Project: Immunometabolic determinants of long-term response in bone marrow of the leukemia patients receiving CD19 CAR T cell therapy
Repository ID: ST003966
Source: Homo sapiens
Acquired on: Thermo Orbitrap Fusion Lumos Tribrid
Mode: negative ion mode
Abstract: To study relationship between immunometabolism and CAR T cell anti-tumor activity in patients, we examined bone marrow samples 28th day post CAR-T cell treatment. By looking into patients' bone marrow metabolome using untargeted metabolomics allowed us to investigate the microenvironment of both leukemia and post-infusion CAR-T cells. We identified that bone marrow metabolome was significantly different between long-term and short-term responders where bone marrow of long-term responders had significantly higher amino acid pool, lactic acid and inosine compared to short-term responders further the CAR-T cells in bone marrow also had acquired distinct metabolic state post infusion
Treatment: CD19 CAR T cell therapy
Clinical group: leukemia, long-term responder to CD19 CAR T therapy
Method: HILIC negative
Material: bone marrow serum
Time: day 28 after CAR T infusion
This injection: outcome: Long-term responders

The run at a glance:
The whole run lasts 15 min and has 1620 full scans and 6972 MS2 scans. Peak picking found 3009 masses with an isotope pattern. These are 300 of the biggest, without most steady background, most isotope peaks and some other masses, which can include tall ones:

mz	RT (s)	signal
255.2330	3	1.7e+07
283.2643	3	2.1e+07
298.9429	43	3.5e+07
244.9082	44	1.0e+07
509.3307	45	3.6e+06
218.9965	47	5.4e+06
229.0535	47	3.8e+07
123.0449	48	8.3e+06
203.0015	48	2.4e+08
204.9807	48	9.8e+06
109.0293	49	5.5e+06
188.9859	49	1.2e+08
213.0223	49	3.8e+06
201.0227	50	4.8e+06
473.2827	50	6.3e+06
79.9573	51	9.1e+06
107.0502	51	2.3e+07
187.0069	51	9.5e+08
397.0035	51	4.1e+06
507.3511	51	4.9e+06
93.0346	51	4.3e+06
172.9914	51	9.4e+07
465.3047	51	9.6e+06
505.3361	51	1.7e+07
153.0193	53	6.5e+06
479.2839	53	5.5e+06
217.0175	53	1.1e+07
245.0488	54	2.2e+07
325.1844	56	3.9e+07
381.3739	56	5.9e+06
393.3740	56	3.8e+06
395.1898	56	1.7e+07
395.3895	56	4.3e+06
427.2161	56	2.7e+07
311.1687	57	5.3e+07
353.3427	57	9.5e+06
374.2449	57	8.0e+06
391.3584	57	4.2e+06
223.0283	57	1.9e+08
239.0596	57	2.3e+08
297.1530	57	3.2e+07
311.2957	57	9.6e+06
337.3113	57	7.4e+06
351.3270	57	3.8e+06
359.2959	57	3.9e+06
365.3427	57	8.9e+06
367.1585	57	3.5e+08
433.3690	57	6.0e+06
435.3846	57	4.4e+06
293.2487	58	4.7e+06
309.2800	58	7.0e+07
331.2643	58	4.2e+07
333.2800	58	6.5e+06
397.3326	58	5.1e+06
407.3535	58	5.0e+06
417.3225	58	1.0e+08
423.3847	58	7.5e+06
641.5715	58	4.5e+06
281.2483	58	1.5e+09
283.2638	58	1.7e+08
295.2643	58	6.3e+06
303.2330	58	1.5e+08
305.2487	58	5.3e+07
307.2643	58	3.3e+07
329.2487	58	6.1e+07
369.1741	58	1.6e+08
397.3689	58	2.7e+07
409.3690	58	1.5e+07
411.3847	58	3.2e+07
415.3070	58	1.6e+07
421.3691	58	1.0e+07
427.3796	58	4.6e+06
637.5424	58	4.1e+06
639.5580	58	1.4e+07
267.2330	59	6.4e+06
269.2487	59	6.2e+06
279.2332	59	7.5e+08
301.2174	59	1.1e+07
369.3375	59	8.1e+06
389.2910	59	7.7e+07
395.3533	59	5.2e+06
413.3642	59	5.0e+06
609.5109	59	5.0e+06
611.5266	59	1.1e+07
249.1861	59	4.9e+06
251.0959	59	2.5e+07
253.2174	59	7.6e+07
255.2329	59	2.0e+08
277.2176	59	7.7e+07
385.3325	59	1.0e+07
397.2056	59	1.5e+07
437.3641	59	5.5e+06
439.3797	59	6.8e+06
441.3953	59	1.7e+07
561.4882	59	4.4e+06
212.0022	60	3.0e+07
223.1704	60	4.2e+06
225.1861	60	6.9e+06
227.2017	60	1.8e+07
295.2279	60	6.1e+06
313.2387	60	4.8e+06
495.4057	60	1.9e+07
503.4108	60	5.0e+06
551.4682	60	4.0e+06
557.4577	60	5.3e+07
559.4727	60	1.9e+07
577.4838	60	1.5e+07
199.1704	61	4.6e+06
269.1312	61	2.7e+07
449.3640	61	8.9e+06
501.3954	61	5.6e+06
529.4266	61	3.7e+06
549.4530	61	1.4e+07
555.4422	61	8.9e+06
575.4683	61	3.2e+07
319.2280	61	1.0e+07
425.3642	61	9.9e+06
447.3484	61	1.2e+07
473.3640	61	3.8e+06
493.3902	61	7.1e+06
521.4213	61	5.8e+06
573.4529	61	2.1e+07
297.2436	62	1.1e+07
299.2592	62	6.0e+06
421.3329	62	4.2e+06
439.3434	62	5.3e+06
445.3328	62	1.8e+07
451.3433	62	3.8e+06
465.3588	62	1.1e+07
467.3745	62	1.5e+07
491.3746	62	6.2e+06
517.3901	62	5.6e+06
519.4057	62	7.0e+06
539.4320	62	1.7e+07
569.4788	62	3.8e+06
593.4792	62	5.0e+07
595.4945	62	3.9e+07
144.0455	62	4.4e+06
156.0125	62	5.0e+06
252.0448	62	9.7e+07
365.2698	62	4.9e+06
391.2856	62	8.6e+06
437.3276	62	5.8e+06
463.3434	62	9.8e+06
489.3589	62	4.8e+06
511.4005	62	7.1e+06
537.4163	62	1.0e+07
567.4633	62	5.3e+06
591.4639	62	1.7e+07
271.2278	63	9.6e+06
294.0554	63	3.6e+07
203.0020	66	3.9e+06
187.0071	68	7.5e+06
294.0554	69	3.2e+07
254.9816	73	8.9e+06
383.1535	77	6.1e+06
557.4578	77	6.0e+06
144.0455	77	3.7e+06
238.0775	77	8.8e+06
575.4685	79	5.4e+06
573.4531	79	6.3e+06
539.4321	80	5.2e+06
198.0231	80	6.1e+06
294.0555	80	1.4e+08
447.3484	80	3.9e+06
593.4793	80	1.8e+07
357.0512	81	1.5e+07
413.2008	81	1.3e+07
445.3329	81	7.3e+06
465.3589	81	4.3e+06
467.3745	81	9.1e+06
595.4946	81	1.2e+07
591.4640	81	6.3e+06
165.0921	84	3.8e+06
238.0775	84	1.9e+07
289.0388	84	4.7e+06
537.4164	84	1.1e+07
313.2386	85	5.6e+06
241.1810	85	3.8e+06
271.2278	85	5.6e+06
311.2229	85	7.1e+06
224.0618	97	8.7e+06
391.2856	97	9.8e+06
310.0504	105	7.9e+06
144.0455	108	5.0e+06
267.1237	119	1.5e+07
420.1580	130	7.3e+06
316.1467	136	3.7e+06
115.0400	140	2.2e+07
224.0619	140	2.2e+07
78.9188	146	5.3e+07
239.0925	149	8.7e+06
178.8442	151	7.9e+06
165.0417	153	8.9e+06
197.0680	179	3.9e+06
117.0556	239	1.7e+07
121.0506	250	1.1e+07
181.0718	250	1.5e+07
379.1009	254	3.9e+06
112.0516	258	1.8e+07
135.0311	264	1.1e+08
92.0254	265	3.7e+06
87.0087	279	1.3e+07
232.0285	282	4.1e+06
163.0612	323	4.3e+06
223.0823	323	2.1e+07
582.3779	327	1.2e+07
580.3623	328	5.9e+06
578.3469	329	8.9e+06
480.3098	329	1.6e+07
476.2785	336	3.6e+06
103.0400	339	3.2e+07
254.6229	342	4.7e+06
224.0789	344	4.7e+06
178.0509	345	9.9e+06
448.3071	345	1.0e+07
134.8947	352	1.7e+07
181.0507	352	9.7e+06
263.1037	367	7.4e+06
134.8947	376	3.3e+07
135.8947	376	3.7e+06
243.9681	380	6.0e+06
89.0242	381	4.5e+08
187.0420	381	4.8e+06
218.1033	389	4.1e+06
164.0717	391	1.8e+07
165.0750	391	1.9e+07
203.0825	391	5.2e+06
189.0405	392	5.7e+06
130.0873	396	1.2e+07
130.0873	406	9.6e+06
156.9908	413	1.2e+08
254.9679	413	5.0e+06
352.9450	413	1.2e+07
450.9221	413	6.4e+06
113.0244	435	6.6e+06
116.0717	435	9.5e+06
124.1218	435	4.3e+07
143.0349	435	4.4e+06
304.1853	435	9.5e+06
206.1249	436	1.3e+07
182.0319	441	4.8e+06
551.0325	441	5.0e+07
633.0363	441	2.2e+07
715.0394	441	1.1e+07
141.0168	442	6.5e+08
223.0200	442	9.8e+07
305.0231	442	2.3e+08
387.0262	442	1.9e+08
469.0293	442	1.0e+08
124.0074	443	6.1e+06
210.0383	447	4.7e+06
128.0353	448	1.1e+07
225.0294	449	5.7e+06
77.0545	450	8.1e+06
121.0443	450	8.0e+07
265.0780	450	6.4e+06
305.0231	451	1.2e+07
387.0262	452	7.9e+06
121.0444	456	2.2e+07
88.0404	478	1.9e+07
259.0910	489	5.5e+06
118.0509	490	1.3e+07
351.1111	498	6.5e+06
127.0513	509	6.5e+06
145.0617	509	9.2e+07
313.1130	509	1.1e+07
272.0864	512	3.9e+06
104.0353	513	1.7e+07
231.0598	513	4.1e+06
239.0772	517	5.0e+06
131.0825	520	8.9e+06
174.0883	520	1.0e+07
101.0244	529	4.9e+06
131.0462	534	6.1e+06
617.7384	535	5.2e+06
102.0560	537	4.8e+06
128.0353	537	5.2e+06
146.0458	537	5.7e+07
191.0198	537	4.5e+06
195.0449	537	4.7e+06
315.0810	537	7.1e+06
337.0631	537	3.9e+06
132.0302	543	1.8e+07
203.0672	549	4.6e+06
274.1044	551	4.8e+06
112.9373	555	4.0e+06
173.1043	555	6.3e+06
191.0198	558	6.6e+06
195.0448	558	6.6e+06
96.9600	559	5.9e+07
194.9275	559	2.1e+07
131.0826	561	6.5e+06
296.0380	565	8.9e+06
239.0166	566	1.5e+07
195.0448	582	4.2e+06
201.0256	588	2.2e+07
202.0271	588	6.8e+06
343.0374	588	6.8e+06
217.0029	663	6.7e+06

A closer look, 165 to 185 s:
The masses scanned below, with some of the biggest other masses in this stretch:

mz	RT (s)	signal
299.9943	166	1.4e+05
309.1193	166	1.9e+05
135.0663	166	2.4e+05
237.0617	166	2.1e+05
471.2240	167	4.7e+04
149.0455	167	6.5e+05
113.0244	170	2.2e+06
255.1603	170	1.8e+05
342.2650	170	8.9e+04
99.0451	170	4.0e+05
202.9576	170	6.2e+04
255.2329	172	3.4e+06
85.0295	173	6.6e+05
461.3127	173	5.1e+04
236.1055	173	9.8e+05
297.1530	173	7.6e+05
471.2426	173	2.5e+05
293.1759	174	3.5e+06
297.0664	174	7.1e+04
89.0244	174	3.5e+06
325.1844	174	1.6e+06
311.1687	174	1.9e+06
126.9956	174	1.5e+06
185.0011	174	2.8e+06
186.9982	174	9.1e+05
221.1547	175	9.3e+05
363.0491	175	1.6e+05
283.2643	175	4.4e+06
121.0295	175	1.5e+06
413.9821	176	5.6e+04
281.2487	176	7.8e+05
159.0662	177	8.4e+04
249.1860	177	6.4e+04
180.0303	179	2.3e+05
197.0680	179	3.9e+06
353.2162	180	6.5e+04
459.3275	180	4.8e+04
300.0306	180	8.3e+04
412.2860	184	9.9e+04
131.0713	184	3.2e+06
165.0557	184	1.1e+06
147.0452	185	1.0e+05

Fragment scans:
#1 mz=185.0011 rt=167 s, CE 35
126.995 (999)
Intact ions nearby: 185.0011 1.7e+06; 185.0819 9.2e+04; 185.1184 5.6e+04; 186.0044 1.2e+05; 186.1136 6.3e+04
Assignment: Ion C8H6ClO3-, likely [M-H]- of C8H7ClO3; structure open. Confidence 1.00.
Peaks:
- 126.995 C6H4ClO- (loss of C2H2O2)
Ranked candidates for C8H7ClO3 [M-H]-:
- 4-Chlorophenoxyacetic Acid, O=C(O)COc1ccc(Cl)cc1: 0.41
- 2-chlorophenoxyacetic acid, O=C(O)COc1ccccc1Cl: 0.10
- 3-Chlorophenoxyacetic acid, O=C(O)COc1cccc(Cl)c1: 0.07
- not listed: 0.42

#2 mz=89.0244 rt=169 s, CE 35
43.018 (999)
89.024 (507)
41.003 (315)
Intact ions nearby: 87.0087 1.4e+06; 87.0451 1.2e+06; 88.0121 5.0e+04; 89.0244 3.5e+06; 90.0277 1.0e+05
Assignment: The ion is C3H5O3-. Confidence 1.00.
Peaks:
- 41.003 C2HO- (loss of CH4O2)
- 43.018 C2H3O- (loss of CH2O2)
- 89.024 C3H5O3- (precursor)

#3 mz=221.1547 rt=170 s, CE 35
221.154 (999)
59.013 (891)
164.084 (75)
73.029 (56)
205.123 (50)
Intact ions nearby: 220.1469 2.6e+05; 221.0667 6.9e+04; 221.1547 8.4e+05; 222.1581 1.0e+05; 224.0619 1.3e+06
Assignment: The ion is C14H21O2-. Confidence 1.00. Class: Benzene and substituted derivatives.
Peaks:
- 59.013 C2H3O2-
- 73.029 C3H5O2-
- 205.123 C13H17O2- (loss of CH4)
- 221.154 C14H21O2- (precursor)

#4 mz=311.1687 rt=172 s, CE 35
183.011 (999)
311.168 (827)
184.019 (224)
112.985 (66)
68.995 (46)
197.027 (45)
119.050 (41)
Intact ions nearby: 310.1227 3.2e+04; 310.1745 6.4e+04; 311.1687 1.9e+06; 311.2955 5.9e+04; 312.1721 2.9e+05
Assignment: Ion C17H27O3S-, likely [M-H]- of C17H28O3S; structure open. Confidence 0.99. Class: Benzene and substituted derivatives.
Peaks:
- 119.050 C8H7O-
- 183.011 C8H7O3S-
- 184.019 C8H8O3S-•
- 197.027 C9H9O3S-
- 311.168 C17H27O3S- (precursor)
Ranked candidates for C17H28O3S [M-H]-:
- 4-undecan-3-ylbenzenesulfonic acid, CCCCCCCCC(CC)c1ccc(S(=O)(=O)O)cc1: 0.13
- 4-undecan-6-ylbenzenesulfonic acid, CCCCCC(CCCCC)c1ccc(S(=O)(=O)O)cc1: 0.11
- C11-LAS, CCCCCCC(CCCC)c1ccc(S(=O)(=O)O)cc1: 0.07
- 4-undecan-2-ylbenzenesulfonic acid, CCCCCCCCCC(C)c1ccc(S(=O)(=O)O)cc1: 0.07
- not listed: 0.62

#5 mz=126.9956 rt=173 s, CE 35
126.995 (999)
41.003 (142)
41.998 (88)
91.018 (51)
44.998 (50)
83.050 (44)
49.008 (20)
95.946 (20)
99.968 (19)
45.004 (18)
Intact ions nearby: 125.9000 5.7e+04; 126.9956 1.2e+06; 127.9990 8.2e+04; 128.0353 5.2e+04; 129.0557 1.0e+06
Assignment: Appears at about the same time as scan 1, whose fragments include this mass, so it may be a piece broken off in the ion source. Going by this scan only: Ion C6H4ClO-, likely [M-H]- of C6H5ClO; structure open.

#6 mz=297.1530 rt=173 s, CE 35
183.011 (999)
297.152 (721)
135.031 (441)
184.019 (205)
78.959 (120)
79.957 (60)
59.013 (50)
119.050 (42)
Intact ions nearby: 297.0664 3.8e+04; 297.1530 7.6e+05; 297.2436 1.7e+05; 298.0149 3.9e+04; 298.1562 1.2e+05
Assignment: Ion C16H25O3S-, likely [M-H]- of C16H26O3S; structure open. Confidence 0.94. Class: Benzene and substituted derivatives.
Peaks:
- 59.013 C2H3O2-
- 119.050 C8H7O-
- 183.011 C8H7O3S-
- 184.019 C8H8O3S-•
- 297.152 C16H25O3S- (precursor)
Ranked candidates for C16H26O3S [M-H]-:
- 4-decan-2-ylbenzenesulfonic acid, CCCCCCCCC(C)c1ccc(S(=O)(=O)O)cc1: 0.06
- 4-decan-3-ylbenzenesulfonic acid, CCCCCCCC(CC)c1ccc(S(=O)(=O)O)cc1: 0.06
- not listed: 0.88

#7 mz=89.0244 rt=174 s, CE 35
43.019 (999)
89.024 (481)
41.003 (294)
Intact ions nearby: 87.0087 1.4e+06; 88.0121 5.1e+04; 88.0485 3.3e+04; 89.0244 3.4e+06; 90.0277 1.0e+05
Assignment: The ion is C3H5O3-. Confidence 1.00.
Peaks:
- 41.003 C2HO- (loss of CH4O2)
- 43.019 C2H3O- (loss of CH2O2)
- 89.024 C3H5O3- (precursor)

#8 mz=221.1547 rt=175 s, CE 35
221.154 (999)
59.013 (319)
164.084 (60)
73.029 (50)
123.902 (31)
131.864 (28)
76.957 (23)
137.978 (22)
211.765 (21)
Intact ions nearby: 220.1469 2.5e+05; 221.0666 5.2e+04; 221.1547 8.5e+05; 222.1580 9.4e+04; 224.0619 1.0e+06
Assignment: Ion C14H21O2-, likely [M-H]- of C14H22O2; structure open. Confidence 0.97. Class: Benzene and substituted derivatives.
Peaks:
- 59.013 C2H3O2-
- 73.029 C3H5O2-
- 164.084 C10H12O2-•
- 221.154 C14H21O2- (precursor)
Ranked candidates for C14H22O2 [M-H]-:
- 2,5-Di-tert-butylhydroquinone, CC(C)(C)c1cc(O)c(C(C)(C)C)cc1O: 0.33
- 2,6-Di-tert-butylhydroquinone, CC(C)(C)c1cc(O)cc(C(C)(C)C)c1O: 0.14
- not listed: 0.53

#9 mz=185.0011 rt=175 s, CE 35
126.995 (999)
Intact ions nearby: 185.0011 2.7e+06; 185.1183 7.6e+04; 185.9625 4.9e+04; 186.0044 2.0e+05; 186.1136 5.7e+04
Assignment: Ion C8H6ClO3-, likely [M-H]- of C8H7ClO3; structure open. A better scan would help confirm this. Confidence 0.93.
Peaks:
- 126.995 C6H4ClO- (loss of C2H2O2)
Ranked candidates for C8H7ClO3 [M-H]-:
- 4-Chlorophenoxyacetic Acid, O=C(O)COc1ccc(Cl)cc1: 0.37
- 2-chlorophenoxyacetic acid, O=C(O)COc1ccccc1Cl: 0.09
- 3-Chlorophenoxyacetic acid, O=C(O)COc1cccc(Cl)c1: 0.06
- not listed: 0.48

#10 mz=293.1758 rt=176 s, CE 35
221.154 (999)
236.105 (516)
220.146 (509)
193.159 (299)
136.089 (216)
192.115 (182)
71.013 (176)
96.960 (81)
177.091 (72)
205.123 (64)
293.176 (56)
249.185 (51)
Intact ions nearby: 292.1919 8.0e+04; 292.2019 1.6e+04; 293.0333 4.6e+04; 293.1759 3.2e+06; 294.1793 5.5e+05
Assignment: Likely CC(C)(C)C1=CC(O)(CCC(=O)O)C=C(C(C)(C)C)C1=O or a close isomer (C17H26O4, [M-H]-). Confidence 0.83. Class: Prenol lipids.
Peaks:
- 71.013 C3H3O2-
- 136.089 C9H12O-•
- 177.091 C11H13O2-
- 192.115 C12H16O2-•
- 193.159 C13H21O-
- 205.123 C13H17O2- (loss of C4H8O2)
- 220.146 C14H20O2-•
- 221.154 C14H21O2- (loss of C3H4O2)
- 236.105 C13H16O4-•
- 249.185 C16H25O2- (loss of CO2)
- 293.176 C17H25O4- (precursor)
Ranked candidates for C17H26O4 [M-H]-:
- CC(C)(C)C1=CC(O)(CCC(=O)O)C=C(C(C)(C)C)C1=O: 0.48
- not listed: 0.52

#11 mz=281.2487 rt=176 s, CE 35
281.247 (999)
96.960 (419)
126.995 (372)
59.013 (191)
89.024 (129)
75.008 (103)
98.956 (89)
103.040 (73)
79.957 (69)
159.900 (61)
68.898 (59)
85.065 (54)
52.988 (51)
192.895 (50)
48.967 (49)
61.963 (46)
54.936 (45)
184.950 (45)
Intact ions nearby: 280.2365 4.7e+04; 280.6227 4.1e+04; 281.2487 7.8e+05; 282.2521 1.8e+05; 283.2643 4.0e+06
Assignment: Tentative composition C18H33O2-.

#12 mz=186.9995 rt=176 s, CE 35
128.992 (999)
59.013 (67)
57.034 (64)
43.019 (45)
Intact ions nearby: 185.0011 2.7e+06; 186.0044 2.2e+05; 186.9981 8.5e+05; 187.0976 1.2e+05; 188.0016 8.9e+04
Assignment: By mass alone: 59.013 C2H3O2-. Formula: undetermined. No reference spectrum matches.

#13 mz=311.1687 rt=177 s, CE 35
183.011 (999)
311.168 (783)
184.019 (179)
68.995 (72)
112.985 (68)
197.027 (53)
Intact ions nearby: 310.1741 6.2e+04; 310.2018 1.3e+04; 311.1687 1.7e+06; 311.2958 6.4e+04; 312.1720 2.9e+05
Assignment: Ion C17H27O3S-, likely [M-H]- of C17H28O3S; structure open. Confidence 0.99. Class: Benzene and substituted derivatives.
Peaks:
- 183.011 C8H7O3S-
- 184.019 C8H8O3S-•
- 197.027 C9H9O3S-
- 311.168 C17H27O3S- (precursor)
Ranked candidates for C17H28O3S [M-H]-:
- 4-undecan-3-ylbenzenesulfonic acid, CCCCCCCCC(CC)c1ccc(S(=O)(=O)O)cc1: 0.13
- 4-undecan-6-ylbenzenesulfonic acid, CCCCCC(CCCCC)c1ccc(S(=O)(=O)O)cc1: 0.11
- C11-LAS, CCCCCCC(CCCC)c1ccc(S(=O)(=O)O)cc1: 0.07
- 4-undecan-2-ylbenzenesulfonic acid, CCCCCCCCCC(C)c1ccc(S(=O)(=O)O)cc1: 0.07
- not listed: 0.62

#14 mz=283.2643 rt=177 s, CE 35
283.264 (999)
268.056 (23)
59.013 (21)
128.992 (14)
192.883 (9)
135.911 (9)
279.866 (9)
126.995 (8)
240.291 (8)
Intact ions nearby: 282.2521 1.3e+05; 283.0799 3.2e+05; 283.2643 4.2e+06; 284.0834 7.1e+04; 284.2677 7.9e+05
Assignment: Ion C18H35O2-, likely [M-H]- of C18H36O2; structure open.

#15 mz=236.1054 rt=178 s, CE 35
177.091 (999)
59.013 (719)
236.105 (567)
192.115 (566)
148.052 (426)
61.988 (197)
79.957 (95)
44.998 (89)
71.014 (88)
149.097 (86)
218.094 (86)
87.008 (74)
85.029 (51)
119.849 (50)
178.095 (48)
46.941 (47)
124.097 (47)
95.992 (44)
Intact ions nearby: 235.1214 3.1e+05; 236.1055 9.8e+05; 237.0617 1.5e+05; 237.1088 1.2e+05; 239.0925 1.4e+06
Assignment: Losses from the precursor: CO2 to 192.115. By mass alone: 87.008 C3H3O3-, 85.029 C4H5O2-, 71.014 C3H3O2-, 59.013 C2H3O2-. Ranked ion formulas (unconfirmed): C9H19NO4P- 0.21. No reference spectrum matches.

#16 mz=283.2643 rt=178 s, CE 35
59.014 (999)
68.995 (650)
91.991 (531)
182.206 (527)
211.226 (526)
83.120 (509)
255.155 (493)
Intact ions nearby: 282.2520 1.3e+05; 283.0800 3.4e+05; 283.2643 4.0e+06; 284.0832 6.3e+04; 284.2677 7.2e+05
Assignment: The ion is C18H35O2-. Much of the strong signal is not assigned to this ion.

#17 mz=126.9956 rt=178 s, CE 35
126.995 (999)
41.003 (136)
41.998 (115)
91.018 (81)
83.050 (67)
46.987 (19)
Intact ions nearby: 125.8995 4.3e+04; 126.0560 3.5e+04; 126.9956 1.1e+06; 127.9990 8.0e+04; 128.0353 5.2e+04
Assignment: Appears at about the same time as scan 1, which has this ion among its fragments, so it may be a piece broken off in the ion source. From this scan alone: Ion C6H4ClO-, likely [M-H]- of C6H5ClO; structure open. Confidence 0.97.
Peaks:
- 41.003 C2HO- (loss of C4H3Cl)
- 126.995 C6H4ClO- (precursor)
Ranked candidates for C6H5ClO [M-H]-:
- 2-Chlorophenol, Oc1ccccc1Cl: 0.31
- 4-Chlorophenol, Oc1ccc(Cl)cc1: 0.26
- 3-Chlorophenol, Oc1cccc(Cl)c1: 0.25
- 6-chlorohexa-2,4-diyn-1-ol, OCC#CC#CCCl: 0.06
- not listed: 0.12

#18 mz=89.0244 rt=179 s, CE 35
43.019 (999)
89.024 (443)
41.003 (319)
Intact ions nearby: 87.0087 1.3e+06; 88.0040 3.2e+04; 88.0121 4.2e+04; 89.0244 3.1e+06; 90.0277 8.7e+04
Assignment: The ion is C3H5O3-. Confidence 1.00.
Peaks:
- 41.003 C2HO- (loss of CH4O2)
- 43.019 C2H3O- (loss of CH2O2)
- 89.024 C3H5O3- (precursor)

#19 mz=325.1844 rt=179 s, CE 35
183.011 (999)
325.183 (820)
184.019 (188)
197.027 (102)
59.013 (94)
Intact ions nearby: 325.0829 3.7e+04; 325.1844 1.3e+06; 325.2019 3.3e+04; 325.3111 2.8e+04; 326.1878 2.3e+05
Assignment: Tentatively 4-dodecan-6-ylbenzenesulfonic acid, CCCCCCC(CCCCC)c1ccc(S(=O)(=O)O)cc1 or a related isomer (C18H30O3S, [M-H]-). Confidence 0.52. Class: Benzene and substituted derivatives.
Peaks:
- 59.013 C2H3O2-
- 183.011 C8H7O3S-
- 184.019 C8H8O3S-•
- 197.027 C9H9O3S-
- 325.183 C18H29O3S- (precursor)

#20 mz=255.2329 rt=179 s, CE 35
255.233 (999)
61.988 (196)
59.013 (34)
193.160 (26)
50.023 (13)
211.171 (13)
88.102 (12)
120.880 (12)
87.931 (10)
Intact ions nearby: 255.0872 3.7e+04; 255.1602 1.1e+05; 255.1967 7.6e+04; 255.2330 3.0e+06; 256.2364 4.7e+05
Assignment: Tentative composition C16H31O2-.

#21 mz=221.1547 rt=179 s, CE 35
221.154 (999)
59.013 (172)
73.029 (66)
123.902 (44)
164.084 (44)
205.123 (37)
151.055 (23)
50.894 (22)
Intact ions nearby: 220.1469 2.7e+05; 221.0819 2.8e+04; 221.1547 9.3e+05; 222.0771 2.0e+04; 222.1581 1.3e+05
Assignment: Ion C14H21O2-, likely [M-H]- of C14H22O2; structure open. Confidence 0.98. Class: Benzene and substituted derivatives.
Peaks:
- 59.013 C2H3O2-
- 73.029 C3H5O2-
- 164.084 C10H12O2-•
- 205.123 C13H17O2- (loss of CH4)
- 221.154 C14H21O2- (precursor)
Ranked candidates for C14H22O2 [M-H]-:
- 2,5-Di-tert-butylhydroquinone, CC(C)(C)c1cc(O)c(C(C)(C)C)cc1O: 0.41
- 2,6-Di-tert-butylhydroquinone, CC(C)(C)c1cc(O)cc(C(C)(C)C)c1O: 0.28
- 3,5-ditert-butylbenzene-1,2-diol, CC(C)(C)c1cc(O)c(O)c(C(C)(C)C)c1: 0.03
- not listed: 0.28

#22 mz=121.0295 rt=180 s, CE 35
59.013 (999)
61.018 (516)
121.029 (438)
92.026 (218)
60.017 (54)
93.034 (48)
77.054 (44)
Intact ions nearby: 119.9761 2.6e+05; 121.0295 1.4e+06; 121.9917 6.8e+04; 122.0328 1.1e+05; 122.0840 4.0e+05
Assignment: Ion C7H5O2-, likely [M-H]- of C7H6O2; structure open.

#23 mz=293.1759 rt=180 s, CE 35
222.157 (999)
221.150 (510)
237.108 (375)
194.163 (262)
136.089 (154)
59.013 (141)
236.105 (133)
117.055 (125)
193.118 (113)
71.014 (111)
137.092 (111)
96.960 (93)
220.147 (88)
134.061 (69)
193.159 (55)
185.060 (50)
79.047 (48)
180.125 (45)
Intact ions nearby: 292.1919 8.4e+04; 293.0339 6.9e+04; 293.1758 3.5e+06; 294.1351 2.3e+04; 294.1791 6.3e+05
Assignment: Tentative composition C17H25O4-. Much of the strong signal is not assigned to this ion.

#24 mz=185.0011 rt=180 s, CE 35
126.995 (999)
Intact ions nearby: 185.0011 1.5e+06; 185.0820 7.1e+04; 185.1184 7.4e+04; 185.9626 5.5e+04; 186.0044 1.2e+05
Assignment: Ion C8H6ClO3-, likely [M-H]- of C8H7ClO3; structure open. Confidence 1.00.
Peaks:
- 126.995 C6H4ClO- (loss of C2H2O2)
Ranked candidates for C8H7ClO3 [M-H]-:
- 4-Chlorophenoxyacetic Acid, O=C(O)COc1ccc(Cl)cc1: 0.41
- 2-chlorophenoxyacetic acid, O=C(O)COc1ccccc1Cl: 0.10
- 3-Chlorophenoxyacetic acid, O=C(O)COc1cccc(Cl)c1: 0.07
- not listed: 0.42

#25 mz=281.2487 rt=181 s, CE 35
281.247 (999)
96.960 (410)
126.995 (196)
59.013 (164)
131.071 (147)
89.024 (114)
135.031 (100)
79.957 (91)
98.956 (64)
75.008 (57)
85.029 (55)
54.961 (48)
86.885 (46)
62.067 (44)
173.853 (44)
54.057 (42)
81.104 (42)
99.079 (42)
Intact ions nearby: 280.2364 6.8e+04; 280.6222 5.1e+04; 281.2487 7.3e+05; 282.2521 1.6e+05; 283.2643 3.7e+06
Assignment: Tentative composition C18H33O2-.

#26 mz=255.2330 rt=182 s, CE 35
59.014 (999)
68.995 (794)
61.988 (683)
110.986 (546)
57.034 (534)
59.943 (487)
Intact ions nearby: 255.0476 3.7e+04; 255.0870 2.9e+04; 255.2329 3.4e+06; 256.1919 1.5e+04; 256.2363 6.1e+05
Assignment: The ion is C16H31O2-. Much of the strong signal is not assigned to this ion.

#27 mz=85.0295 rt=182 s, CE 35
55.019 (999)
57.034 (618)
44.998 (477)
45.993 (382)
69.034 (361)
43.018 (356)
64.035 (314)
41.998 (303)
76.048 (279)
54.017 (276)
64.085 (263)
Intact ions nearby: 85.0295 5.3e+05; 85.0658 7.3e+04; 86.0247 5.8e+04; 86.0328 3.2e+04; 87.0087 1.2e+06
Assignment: Ion C4H5O2-, likely [M-H]- of C4H6O2; structure open. Confidence 0.88.
Peaks:
- 43.018 C2H3O- (loss of C2H2O)
- 44.998 CHO2- (loss of C3H4)
- 55.019 C3H3O- (loss of CH2O)
- 57.034 C3H5O- (loss of CO)
Ranked candidates for C4H6O2 [M-H]-:
- Methacrylic acid, C=C(C)C(=O)O: 0.44
- Cyclopropane carboxylic acid, O=C(O)C1CC1: 0.07
- not listed: 0.49

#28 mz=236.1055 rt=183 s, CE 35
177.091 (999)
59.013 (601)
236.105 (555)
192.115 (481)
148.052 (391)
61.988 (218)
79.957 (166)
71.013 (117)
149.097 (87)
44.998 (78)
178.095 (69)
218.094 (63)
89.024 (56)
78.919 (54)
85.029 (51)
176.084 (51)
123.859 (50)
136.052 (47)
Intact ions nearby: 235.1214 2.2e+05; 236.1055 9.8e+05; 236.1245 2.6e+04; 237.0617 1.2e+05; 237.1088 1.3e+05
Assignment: Losses from the precursor: CO2 to 192.115. By mass alone: 89.024 C3H5O3-, 85.029 C4H5O2-, 71.013 C3H3O2-, 59.013 C2H3O2-. Ranked ion formulas (unconfirmed): C9H19NO4P- 0.16. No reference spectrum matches.

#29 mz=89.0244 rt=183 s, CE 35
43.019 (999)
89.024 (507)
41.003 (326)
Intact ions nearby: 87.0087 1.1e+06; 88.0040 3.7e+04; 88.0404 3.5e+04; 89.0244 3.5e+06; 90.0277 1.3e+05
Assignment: The ion is C3H5O3-. Confidence 1.00.
Peaks:
- 41.003 C2HO- (loss of CH4O2)
- 43.019 C2H3O- (loss of CH2O2)
- 89.024 C3H5O3- (precursor)

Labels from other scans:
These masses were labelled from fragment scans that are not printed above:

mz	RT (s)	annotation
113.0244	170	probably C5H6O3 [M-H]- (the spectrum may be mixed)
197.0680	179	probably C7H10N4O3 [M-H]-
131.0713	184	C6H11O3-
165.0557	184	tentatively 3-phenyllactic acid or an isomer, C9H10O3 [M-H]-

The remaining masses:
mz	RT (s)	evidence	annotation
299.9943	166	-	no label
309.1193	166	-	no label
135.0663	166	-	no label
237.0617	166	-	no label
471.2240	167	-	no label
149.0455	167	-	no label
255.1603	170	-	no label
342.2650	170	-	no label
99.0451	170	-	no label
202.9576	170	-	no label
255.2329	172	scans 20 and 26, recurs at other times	tentatively C16H31O2- (perhaps background, or a peak's tail)
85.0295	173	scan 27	probably C4H6O2 [M-H]-
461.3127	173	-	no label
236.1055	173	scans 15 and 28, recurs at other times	no label (perhaps background, or a peak's tail)
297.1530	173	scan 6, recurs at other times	probably C16H26O3S [M-H]- (perhaps background, or a peak's tail)
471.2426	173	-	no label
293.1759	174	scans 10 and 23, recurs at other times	likely CC(C)(C)C1=CC(O)(CCC(=O)O)C=C(C(C)(C)C)C1=O or an isomer, C17H26O4 [M-H]-, usually a lab contaminant (perhaps background, or a peak's tail)
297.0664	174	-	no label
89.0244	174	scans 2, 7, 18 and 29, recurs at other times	C3H5O3- (perhaps background, or a peak's tail)
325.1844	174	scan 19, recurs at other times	tentatively 4-dodecan-6-ylbenzenesulfonic acid or an isomer, C18H30O3S [M-H]-, usually a lab contaminant (perhaps background, or a peak's tail)
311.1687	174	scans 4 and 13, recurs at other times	probably C17H28O3S [M-H]- (perhaps background, or a peak's tail)
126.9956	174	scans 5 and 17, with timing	C6H4ClO-, probably an in-source fragment of the molecule that gives 185.0011 (C8H7ClO3)
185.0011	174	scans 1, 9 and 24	probably C8H7ClO3 [M-H]-
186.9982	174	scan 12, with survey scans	probably an isotope peak of 185.0011
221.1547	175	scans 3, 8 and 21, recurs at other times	probably C14H22O2 [M-H]- (perhaps background, or a peak's tail)
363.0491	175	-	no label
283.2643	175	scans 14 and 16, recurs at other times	probably C18H36O2 [M-H]- (perhaps background, or a peak's tail)
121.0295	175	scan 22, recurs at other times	probably C7H6O2 [M-H]- (perhaps background, or a peak's tail)
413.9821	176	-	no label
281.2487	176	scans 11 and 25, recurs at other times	tentatively C18H33O2- (perhaps background, or a peak's tail)
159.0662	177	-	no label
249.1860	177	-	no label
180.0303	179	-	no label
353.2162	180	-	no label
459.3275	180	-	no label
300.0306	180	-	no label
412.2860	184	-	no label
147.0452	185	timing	probably [M-H-H2O]- of the molecule that gives 165.0557 (tentatively 3-phenyllactic acid or an isomer)

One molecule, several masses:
- At 174 s, 2 masses probably come from one molecule, C8H7ClO3: 185.0011 [M-H]- and 126.9956 fragment.
- At 184 s, 2 masses probably come from one molecule, tentatively 3-phenyllactic acid or an isomer (C9H10O3): 165.0557 [M-H]- and 147.0452 [M-H-H2O]-.